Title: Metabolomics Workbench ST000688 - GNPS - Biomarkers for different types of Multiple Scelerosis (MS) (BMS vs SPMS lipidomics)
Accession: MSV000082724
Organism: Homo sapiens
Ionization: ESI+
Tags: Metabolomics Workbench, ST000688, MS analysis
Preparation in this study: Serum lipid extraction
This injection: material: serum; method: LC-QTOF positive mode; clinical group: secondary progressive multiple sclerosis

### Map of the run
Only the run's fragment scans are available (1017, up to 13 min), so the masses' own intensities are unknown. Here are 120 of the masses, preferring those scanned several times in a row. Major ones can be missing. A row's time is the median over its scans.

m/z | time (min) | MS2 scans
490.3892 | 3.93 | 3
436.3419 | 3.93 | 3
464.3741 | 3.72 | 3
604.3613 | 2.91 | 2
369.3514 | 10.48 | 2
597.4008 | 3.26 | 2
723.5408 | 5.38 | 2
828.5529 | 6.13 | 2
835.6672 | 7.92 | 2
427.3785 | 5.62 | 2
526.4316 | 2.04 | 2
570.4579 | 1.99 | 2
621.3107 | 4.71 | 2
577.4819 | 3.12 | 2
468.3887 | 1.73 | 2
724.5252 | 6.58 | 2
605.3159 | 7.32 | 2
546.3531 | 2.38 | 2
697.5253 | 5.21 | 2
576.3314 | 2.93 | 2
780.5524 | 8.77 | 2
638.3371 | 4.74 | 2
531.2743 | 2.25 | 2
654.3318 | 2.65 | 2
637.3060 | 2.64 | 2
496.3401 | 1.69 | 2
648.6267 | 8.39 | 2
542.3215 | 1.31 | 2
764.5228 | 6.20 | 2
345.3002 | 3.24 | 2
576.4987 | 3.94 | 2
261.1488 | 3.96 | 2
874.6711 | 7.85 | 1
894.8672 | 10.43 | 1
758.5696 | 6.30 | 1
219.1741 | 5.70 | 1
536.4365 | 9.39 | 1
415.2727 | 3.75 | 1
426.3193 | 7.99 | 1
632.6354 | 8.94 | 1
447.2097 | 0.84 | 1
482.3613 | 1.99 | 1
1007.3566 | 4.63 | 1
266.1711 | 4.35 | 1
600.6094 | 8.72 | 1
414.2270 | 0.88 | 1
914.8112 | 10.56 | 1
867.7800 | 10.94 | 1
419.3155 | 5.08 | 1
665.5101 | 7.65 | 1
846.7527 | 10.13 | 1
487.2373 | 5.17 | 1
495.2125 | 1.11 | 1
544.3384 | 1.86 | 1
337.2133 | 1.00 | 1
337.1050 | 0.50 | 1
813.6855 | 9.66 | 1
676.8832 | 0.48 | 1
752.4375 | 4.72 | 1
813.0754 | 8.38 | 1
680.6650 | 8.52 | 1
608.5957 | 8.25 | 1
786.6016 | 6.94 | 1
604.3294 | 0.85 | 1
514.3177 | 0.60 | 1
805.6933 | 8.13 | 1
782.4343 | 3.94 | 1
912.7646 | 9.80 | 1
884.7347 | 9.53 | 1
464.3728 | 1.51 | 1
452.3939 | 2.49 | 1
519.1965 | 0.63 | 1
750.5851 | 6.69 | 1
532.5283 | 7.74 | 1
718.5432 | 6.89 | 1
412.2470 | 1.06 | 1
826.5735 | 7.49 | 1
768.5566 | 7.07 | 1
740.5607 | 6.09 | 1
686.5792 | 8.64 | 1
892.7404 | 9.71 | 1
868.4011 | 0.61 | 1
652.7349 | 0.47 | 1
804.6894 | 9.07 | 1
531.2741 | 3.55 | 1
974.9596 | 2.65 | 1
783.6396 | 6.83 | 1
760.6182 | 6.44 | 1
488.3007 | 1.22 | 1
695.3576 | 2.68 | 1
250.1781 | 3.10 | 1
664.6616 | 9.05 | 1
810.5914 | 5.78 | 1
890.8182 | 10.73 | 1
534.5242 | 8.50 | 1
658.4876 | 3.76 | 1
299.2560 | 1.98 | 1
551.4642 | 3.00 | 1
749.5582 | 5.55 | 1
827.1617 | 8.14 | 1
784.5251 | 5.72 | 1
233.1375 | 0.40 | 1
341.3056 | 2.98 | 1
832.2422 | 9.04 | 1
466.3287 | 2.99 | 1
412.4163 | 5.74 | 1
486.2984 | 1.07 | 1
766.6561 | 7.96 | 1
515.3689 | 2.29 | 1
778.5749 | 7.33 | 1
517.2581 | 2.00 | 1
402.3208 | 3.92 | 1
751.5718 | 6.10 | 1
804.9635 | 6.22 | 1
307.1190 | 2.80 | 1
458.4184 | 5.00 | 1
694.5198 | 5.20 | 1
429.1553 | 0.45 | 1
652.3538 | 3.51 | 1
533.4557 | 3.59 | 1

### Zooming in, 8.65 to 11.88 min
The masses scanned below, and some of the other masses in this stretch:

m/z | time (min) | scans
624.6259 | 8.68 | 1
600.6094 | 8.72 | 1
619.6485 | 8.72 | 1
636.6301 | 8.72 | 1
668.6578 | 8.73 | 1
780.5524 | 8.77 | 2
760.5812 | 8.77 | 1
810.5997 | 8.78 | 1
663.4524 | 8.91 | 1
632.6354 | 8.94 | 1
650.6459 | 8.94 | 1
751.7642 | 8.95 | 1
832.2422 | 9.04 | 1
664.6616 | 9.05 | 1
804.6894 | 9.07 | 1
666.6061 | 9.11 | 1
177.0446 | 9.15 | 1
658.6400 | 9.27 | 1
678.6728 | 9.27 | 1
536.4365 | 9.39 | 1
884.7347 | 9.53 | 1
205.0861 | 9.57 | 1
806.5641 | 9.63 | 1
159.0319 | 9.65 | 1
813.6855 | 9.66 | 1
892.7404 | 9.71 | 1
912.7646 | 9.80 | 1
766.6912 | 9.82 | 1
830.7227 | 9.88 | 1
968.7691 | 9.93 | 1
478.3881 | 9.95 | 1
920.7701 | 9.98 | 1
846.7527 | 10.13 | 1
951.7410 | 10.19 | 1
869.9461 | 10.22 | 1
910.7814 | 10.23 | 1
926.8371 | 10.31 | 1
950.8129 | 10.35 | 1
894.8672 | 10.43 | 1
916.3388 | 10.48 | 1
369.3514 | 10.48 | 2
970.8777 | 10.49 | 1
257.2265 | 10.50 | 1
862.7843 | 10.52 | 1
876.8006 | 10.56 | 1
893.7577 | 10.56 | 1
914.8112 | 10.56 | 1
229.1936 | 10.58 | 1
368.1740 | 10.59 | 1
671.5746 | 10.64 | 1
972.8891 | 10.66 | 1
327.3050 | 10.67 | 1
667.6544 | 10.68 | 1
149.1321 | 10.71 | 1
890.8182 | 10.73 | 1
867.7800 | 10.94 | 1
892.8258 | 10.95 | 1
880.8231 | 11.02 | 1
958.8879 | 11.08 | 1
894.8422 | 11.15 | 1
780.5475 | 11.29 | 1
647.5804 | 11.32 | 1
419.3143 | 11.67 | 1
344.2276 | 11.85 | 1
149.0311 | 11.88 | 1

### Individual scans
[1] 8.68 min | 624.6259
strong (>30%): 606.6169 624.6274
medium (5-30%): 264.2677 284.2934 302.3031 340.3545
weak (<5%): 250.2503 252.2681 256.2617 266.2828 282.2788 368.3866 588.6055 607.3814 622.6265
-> Tentative: Cer 40:0;O2 (C40H81NO3, [M+H]+). Sum composition; the individual chains are not resolved. (ceramide).
Peak assignments: m/z 624.6274 C40H82NO3+ precursor | m/z 606.6169 C40H80NO2+ loss of H2O | m/z 588.6055 C40H78NO+ loss of 2 H2O | m/z 368.3866 C24H50NO+ | m/z 302.3031 C18H40NO2+ | m/z 284.2934 C18H38NO+ | m/z 266.2828 C18H36N+ | m/z 256.2617 C16H34NO+

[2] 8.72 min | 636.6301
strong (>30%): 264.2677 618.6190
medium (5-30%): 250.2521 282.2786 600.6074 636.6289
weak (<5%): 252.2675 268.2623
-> ceramide; Cer 41:1;O2; C41H81NO3; [M+H]+.
Peak assignments: m/z 636.6289 C41H82NO3+ precursor | m/z 618.6190 C41H80NO2+ loss of H2O | m/z 600.6074 C41H78NO+ loss of 2 H2O | m/z 282.2786 C18H36NO+ | m/z 264.2677 C18H34N+ | m/z 250.2521 C17H32N+

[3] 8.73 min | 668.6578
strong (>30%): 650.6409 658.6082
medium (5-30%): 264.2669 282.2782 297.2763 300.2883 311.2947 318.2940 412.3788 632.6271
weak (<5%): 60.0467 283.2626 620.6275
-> Ion formula C42H86NO4+; adduct and structure open.

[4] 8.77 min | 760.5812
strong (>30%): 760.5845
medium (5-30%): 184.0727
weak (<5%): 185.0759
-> Ion C42H83NO8P+, likely [M+H]+ of C42H82NO8P; structure open. (p = 0.88). Class: Glycerophospholipids.
Peak assignments: m/z 760.5845 C42H83NO8P+ precursor | m/z 184.0727 C5H15NO4P+

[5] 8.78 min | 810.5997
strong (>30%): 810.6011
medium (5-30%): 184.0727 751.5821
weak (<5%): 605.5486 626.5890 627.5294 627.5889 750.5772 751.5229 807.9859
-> Ion C46H85NO8P+, likely [M+H]+ of C46H84NO8P; structure open. (p = 0.90). Class: Glycerophospholipids.
Peak assignments: m/z 810.6011 C46H85NO8P+ precursor | m/z 751.5821 C44H82NO6P+• | m/z 751.5229 C43H76O8P+ loss of C3H9N | m/z 750.5772 C44H81NO6P+ loss of C2H4O2 | m/z 627.5889 C39H79O5+ | m/z 626.5890 C42H76NO2+ | m/z 605.5486 C39H73O4+ | m/z 184.0727 C5H15NO4P+

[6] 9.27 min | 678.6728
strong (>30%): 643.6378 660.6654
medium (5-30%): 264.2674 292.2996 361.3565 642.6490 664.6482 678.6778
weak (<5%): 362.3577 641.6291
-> Tentatively the lipid Cer 44:1;O2 (C44H87NO3, [M+H]+). (p = 0.63).
Peak assignments: m/z 678.6778 C44H88NO3+ precursor | m/z 660.6654 C44H86NO2+ loss of H2O | m/z 643.6378 C44H83O2+ loss of H2O + NH3 | m/z 292.2996 C20H38N+ | m/z 264.2674 C18H34N+

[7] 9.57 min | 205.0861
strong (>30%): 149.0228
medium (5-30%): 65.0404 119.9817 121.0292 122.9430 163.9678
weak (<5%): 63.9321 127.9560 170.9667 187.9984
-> [M+H-H2O]+ of C12H14O4; probably Monobutyl phthalate, CCCCOC(=O)c1ccccc1C(=O)O or a near isomer. (p = 0.82). Class: Benzene and substituted derivatives.
Peak assignments: m/z 149.0228 C8H5O3+ loss of C4H8 | m/z 121.0292 C7H5O2+ loss of C5H8O
Possible structures for C12H14O4 [M+H-H2O]+ (probability): 0.40 Monobutyl phthalate, CCCCOC(=O)c1ccccc1C(=O)O | 0.60 not listed

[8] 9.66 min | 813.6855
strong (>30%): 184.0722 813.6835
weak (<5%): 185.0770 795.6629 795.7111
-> Level 3: SM 42:2;O2 | C47H93N2O6P | [M+H]+. Only the total of carbons and double bonds is known.
Peak assignments: m/z 813.6835 C47H94N2O6P+ precursor | m/z 184.0722 C5H15NO4P+

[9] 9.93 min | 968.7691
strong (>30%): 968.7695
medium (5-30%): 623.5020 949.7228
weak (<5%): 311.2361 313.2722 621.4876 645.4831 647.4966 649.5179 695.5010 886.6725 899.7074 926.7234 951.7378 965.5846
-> triacylglycerol; TG 60:12; C63H98O6; [M+NH4]+. Sum composition; the individual chains are not resolved.
Peak assignments: m/z 968.7695 C63H102NO6+ precursor | m/z 951.7378 C63H99O6+ loss of NH3 | m/z 695.5010 C47H67O4+ | m/z 649.5179 C43H69O4+ | m/z 645.4831 C43H65O4+ | m/z 623.5020 C41H67O4+ | m/z 621.4876 C41H65O4+ | m/z 311.2361 C22H31O+

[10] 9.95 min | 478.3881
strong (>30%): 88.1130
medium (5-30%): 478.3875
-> Best ion formula, uncertain: C29H52NO4+. (p = 0.85).
Peak assignments: m/z 478.3875 C29H52NO4+ precursor | m/z 88.1130 C5H14N+

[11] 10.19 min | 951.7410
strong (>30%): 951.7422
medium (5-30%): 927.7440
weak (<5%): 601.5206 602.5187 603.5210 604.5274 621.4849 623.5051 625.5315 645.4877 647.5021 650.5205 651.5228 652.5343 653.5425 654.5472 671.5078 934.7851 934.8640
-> Best ion formula, uncertain: C61H100NaO6+.
Peak assignments: m/z 951.7422 C61H100NaO6+ precursor | m/z 653.5425 C41H74NaO4+

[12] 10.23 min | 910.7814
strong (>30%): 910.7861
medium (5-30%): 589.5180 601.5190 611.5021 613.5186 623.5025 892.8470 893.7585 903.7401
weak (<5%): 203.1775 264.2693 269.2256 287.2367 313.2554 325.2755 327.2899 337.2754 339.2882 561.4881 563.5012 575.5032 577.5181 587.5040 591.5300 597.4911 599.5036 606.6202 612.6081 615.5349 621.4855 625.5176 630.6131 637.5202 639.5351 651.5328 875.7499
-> Level 3: TG 55:6 | C58H100O6 | [M+NH4]+.
Peak assignments: m/z 910.7861 C58H104NO6+ precursor | m/z 893.7585 C58H101O6+ loss of NH3 | m/z 875.7499 C58H99O5+ loss of H2O + NH3 | m/z 651.5328 C43H71O4+ | m/z 637.5202 C42H69O4+ | m/z 625.5176 C41H69O4+ | m/z 623.5025 C41H67O4+ | m/z 615.5349 C40H71O4+ | m/z 613.5186 C40H69O4+ | m/z 612.6081 C42H78NO+ | m/z 611.5021 C40H67O4+ | m/z 606.6202 C40H80NO2+ | m/z 601.5190 C39H69O4+ | m/z 599.5036 C39H67O4+ | m/z 589.5180 C38H69O4+ | m/z 587.5040 C38H67O4+ | m/z 577.5181 C37H69O4+ | m/z 575.5032 C37H67O4+ | m/z 563.5012 C36H67O4+ | m/z 561.4881 C36H65O4+ | m/z 339.2882 C21H39O3+ | m/z 337.2754 C21H37O3+ | m/z 287.2367 C20H31O+ | m/z 269.2256 C20H29+ | m/z 264.2693 C18H34N+

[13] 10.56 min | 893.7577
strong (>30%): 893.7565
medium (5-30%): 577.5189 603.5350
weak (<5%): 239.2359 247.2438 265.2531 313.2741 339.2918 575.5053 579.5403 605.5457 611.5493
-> Best ion formula, uncertain: C56H102NaO6+. (p = 0.54).
Peak assignments: m/z 893.7565 C56H102NaO6+ precursor | m/z 575.5053 C37H67O4+ | m/z 265.2531 C18H33O+ | m/z 239.2359 C16H31O+

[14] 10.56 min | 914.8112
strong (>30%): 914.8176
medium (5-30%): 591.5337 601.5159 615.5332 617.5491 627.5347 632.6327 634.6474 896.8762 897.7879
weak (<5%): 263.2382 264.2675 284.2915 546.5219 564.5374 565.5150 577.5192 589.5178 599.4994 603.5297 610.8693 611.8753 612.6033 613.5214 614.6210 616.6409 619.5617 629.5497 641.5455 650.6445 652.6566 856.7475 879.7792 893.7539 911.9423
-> Ion formula C58H108NO6+; adduct and structure open. (p = 0.99). Class: Glycerolipids.
Peak assignments: m/z 914.8176 C58H108NO6+ precursor | m/z 897.7879 C58H105O6+ loss of NH3 | m/z 879.7792 C58H103O5+ loss of H2O + NH3 | m/z 652.6566 C42H86NO3+ | m/z 650.6445 C42H84NO3+ | m/z 641.5455 C42H73O4+ | m/z 634.6474 C42H84NO2+ | m/z 632.6327 C42H82NO2+ | m/z 629.5497 C41H73O4+ | m/z 627.5347 C41H71O4+ | m/z 619.5617 C40H75O4+ | m/z 617.5491 C40H73O4+ | m/z 616.6409 C42H82NO+ | m/z 615.5332 C40H71O4+ | m/z 614.6210 C42H80NO+ | m/z 613.5214 C40H69O4+ | m/z 603.5297 C39H71O4+ | m/z 601.5159 C39H69O4+ | m/z 599.4994 C39H67O4+ | m/z 591.5337 C38H71O4+ | m/z 589.5178 C38H69O4+ | m/z 577.5192 C37H69O4+ | m/z 264.2675 C18H34N+

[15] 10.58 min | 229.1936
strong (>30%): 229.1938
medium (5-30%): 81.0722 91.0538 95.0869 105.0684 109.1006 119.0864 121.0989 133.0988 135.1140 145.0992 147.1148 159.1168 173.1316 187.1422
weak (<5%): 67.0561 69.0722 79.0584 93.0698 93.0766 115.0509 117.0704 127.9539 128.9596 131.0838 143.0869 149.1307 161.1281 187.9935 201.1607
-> Ion formula C17H25+; adduct and structure open. A better scan would help confirm this.

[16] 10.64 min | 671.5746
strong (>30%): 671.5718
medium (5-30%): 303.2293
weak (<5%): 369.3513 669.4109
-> Tentatively the lipid CE 18:2 (C45H76O2, [M+Na]+). This ion alone may not settle the call. (p = 0.50).
Peak assignments: m/z 671.5718 C45H76NaO2+ precursor | m/z 303.2293 C18H32NaO2+

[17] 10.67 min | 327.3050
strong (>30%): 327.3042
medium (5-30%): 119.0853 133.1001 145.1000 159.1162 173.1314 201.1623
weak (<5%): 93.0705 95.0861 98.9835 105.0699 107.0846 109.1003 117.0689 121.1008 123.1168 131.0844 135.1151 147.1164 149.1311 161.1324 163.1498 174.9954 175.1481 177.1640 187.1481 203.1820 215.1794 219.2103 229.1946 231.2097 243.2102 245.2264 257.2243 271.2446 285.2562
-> Ranked ion formulas (unconfirmed): C24H39+ 0.80. Assuming C24H39+: peaks explained: 285.2562 C21H33+, 257.2243 C19H29+, 245.2264 C18H29+, 243.2102 C18H27+, 231.2097 C17H27+, 229.1946 C17H25+, 219.2103 C16H27+, 215.1794 C16H23+, 201.1623 C15H21+, 187.1481 C14H19+, 177.1640 C13H21+, 175.1481 C13H19+, 173.1314 C13H17+, 161.1324 C12H17+, 159.1162 C12H15+, 147.1164 C11H15+, 145.1000 C11H13+, 133.1001 C10H13+, 131.0844 C10H11+, 123.1168 C9H15+, 121.1008 C9H13+, 119.0853 C9H11+, 117.0689 C9H9+, 109.1003 C8H13+, 107.0846 C8H11+, 105.0699 C8H9+, 95.0861 C7H11+, 93.0705 C7H9+.

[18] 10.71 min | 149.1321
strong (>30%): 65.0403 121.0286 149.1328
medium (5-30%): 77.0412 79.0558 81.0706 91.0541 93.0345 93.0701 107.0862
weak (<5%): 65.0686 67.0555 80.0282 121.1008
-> Best ion formula, uncertain: C11H17+. A better scan would help confirm this.

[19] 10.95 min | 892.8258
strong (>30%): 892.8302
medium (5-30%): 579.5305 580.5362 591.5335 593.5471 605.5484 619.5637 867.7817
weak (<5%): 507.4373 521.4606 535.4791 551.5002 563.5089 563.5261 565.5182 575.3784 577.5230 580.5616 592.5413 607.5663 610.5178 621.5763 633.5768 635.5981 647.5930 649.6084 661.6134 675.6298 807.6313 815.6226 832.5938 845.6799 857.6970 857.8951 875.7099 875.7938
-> Ion C56H110NO6+, likely [M+NH4]+ of C56H106O6; structure open. (p = 0.93). Class: Glycerolipids.
Peak assignments: m/z 892.8302 C56H110NO6+ precursor | m/z 675.6298 C44H83O4+ | m/z 661.6134 C43H81O4+ | m/z 649.6084 C42H81O4+ | m/z 647.5930 C42H79O4+ | m/z 635.5981 C41H79O4+ | m/z 633.5768 C41H77O4+ | m/z 619.5637 C40H75O4+ | m/z 607.5663 C39H75O4+ | m/z 605.5484 C39H73O4+ | m/z 593.5471 C38H73O4+ | m/z 591.5335 C38H71O4+ | m/z 580.5616 C37H74NO3+ | m/z 579.5305 C37H71O4+ | m/z 565.5182 C36H69O4+ | m/z 551.5002 C35H67O4+ | m/z 507.4373 C32H59O4+

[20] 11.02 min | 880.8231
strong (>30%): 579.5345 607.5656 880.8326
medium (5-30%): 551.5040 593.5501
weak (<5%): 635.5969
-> Best ion formula, uncertain: C55H108NO6+. What was isolated is the M+2 isotope of that ion. (p = 0.55)

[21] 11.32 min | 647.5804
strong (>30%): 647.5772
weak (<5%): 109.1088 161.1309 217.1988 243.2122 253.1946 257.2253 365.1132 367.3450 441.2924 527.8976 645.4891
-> Best ion formula, uncertain: C45H75O2+. A better scan would help confirm this.

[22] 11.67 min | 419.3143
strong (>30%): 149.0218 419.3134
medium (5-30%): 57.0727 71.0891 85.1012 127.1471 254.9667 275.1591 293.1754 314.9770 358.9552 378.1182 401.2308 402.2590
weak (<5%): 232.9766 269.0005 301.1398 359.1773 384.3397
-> Best ion formula, uncertain: C26H43O4+. This spectrum alone may not be enough to confirm it.

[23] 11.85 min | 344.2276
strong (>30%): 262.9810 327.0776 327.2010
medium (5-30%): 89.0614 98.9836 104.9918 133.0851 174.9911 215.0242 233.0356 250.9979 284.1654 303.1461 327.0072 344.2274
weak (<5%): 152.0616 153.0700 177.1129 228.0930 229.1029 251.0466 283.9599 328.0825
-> Best ion formula, uncertain: C14H34NO8+. This spectrum alone may not be enough to confirm it. Much of the strong signal is not assigned to this ion.

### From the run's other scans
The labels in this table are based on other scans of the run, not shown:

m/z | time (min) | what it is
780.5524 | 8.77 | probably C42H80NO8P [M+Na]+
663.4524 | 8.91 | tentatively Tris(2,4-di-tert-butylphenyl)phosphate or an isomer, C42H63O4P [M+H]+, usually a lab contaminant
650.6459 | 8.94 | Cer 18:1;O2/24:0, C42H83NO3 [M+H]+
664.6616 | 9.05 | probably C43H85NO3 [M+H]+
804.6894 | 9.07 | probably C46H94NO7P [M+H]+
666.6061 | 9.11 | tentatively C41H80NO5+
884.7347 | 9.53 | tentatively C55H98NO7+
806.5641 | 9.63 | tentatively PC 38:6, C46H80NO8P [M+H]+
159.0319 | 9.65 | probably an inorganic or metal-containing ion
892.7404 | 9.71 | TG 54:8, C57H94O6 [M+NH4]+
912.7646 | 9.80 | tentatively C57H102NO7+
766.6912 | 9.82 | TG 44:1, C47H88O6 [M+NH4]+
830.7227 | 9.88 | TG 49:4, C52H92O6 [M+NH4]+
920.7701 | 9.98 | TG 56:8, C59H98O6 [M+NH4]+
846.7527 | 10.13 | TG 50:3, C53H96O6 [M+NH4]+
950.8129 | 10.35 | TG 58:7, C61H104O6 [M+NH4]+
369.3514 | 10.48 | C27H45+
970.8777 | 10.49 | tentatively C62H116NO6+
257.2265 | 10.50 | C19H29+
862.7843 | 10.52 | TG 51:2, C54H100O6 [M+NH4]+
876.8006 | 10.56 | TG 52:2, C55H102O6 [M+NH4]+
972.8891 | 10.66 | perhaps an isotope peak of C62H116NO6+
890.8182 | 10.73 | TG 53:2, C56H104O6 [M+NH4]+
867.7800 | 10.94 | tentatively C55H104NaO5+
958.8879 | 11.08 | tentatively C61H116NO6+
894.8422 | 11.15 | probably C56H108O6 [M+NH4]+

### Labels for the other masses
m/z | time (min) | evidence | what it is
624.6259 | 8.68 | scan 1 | tentatively Cer 40:0;O2 or an isomer, C40H81NO3 [M+H]+
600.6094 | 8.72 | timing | probably [M+H-2H2O]+ of the molecule that gives 636.6301 (Cer 41:1;O2)
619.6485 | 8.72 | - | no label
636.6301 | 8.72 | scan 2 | Cer 41:1;O2, C41H81NO3 [M+H]+
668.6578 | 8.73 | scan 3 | probably C42H86NO4+
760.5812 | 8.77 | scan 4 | probably C42H82NO8P [M+H]+
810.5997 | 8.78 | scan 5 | probably C46H84NO8P [M+H]+
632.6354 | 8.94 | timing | probably [M+H-H2O]+ of the molecule that gives 650.6459 (Cer 18:1;O2/24:0)
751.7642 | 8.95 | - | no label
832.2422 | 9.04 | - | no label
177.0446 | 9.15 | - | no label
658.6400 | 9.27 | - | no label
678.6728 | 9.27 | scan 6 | tentatively Cer 44:1;O2, C44H87NO3 [M+H]+
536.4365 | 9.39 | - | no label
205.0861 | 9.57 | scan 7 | likely Monobutyl phthalate or an isomer, C12H14O4 [M+H-H2O]+, usually a lab contaminant
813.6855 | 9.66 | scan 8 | SM 42:2;O2, C47H93N2O6P [M+H]+
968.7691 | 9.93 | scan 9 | TG 60:12, C63H98O6 [M+NH4]+
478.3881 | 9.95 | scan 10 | tentatively C29H52NO4+
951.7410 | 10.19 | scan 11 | tentatively C61H100NaO6+
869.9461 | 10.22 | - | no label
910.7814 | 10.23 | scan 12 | TG 55:6, C58H100O6 [M+NH4]+
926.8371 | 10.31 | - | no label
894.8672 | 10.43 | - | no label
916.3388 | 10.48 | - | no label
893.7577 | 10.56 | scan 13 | tentatively C56H102NaO6+
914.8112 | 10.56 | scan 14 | C58H108NO6+
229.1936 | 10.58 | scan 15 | probably C17H25+
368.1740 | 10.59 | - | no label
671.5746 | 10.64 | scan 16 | tentatively CE 18:2, C45H76O2 [M+Na]+
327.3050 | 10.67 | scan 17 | no label
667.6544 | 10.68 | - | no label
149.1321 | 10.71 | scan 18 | tentatively C11H17+
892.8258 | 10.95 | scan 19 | probably C56H106O6 [M+NH4]+
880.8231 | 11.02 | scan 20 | perhaps an isotope peak of C55H108NO6+
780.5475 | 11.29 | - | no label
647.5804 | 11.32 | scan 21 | tentatively C45H75O2+
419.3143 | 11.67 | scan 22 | tentatively C26H43O4+
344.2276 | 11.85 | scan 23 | tentatively C14H34NO8+ (the spectrum may be mixed)
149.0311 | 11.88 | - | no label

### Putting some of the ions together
- At 8.72 min, 2 masses probably come from one molecule, Cer 41:1;O2 (C41H81NO3): 636.6301 [M+H]+ and 600.6094 [M+H-2H2O]+.
- At 8.94 min, 2 masses probably come from one molecule, Cer 18:1;O2/24:0 (C42H83NO3): 650.6459 [M+H]+ and 632.6354 [M+H-H2O]+.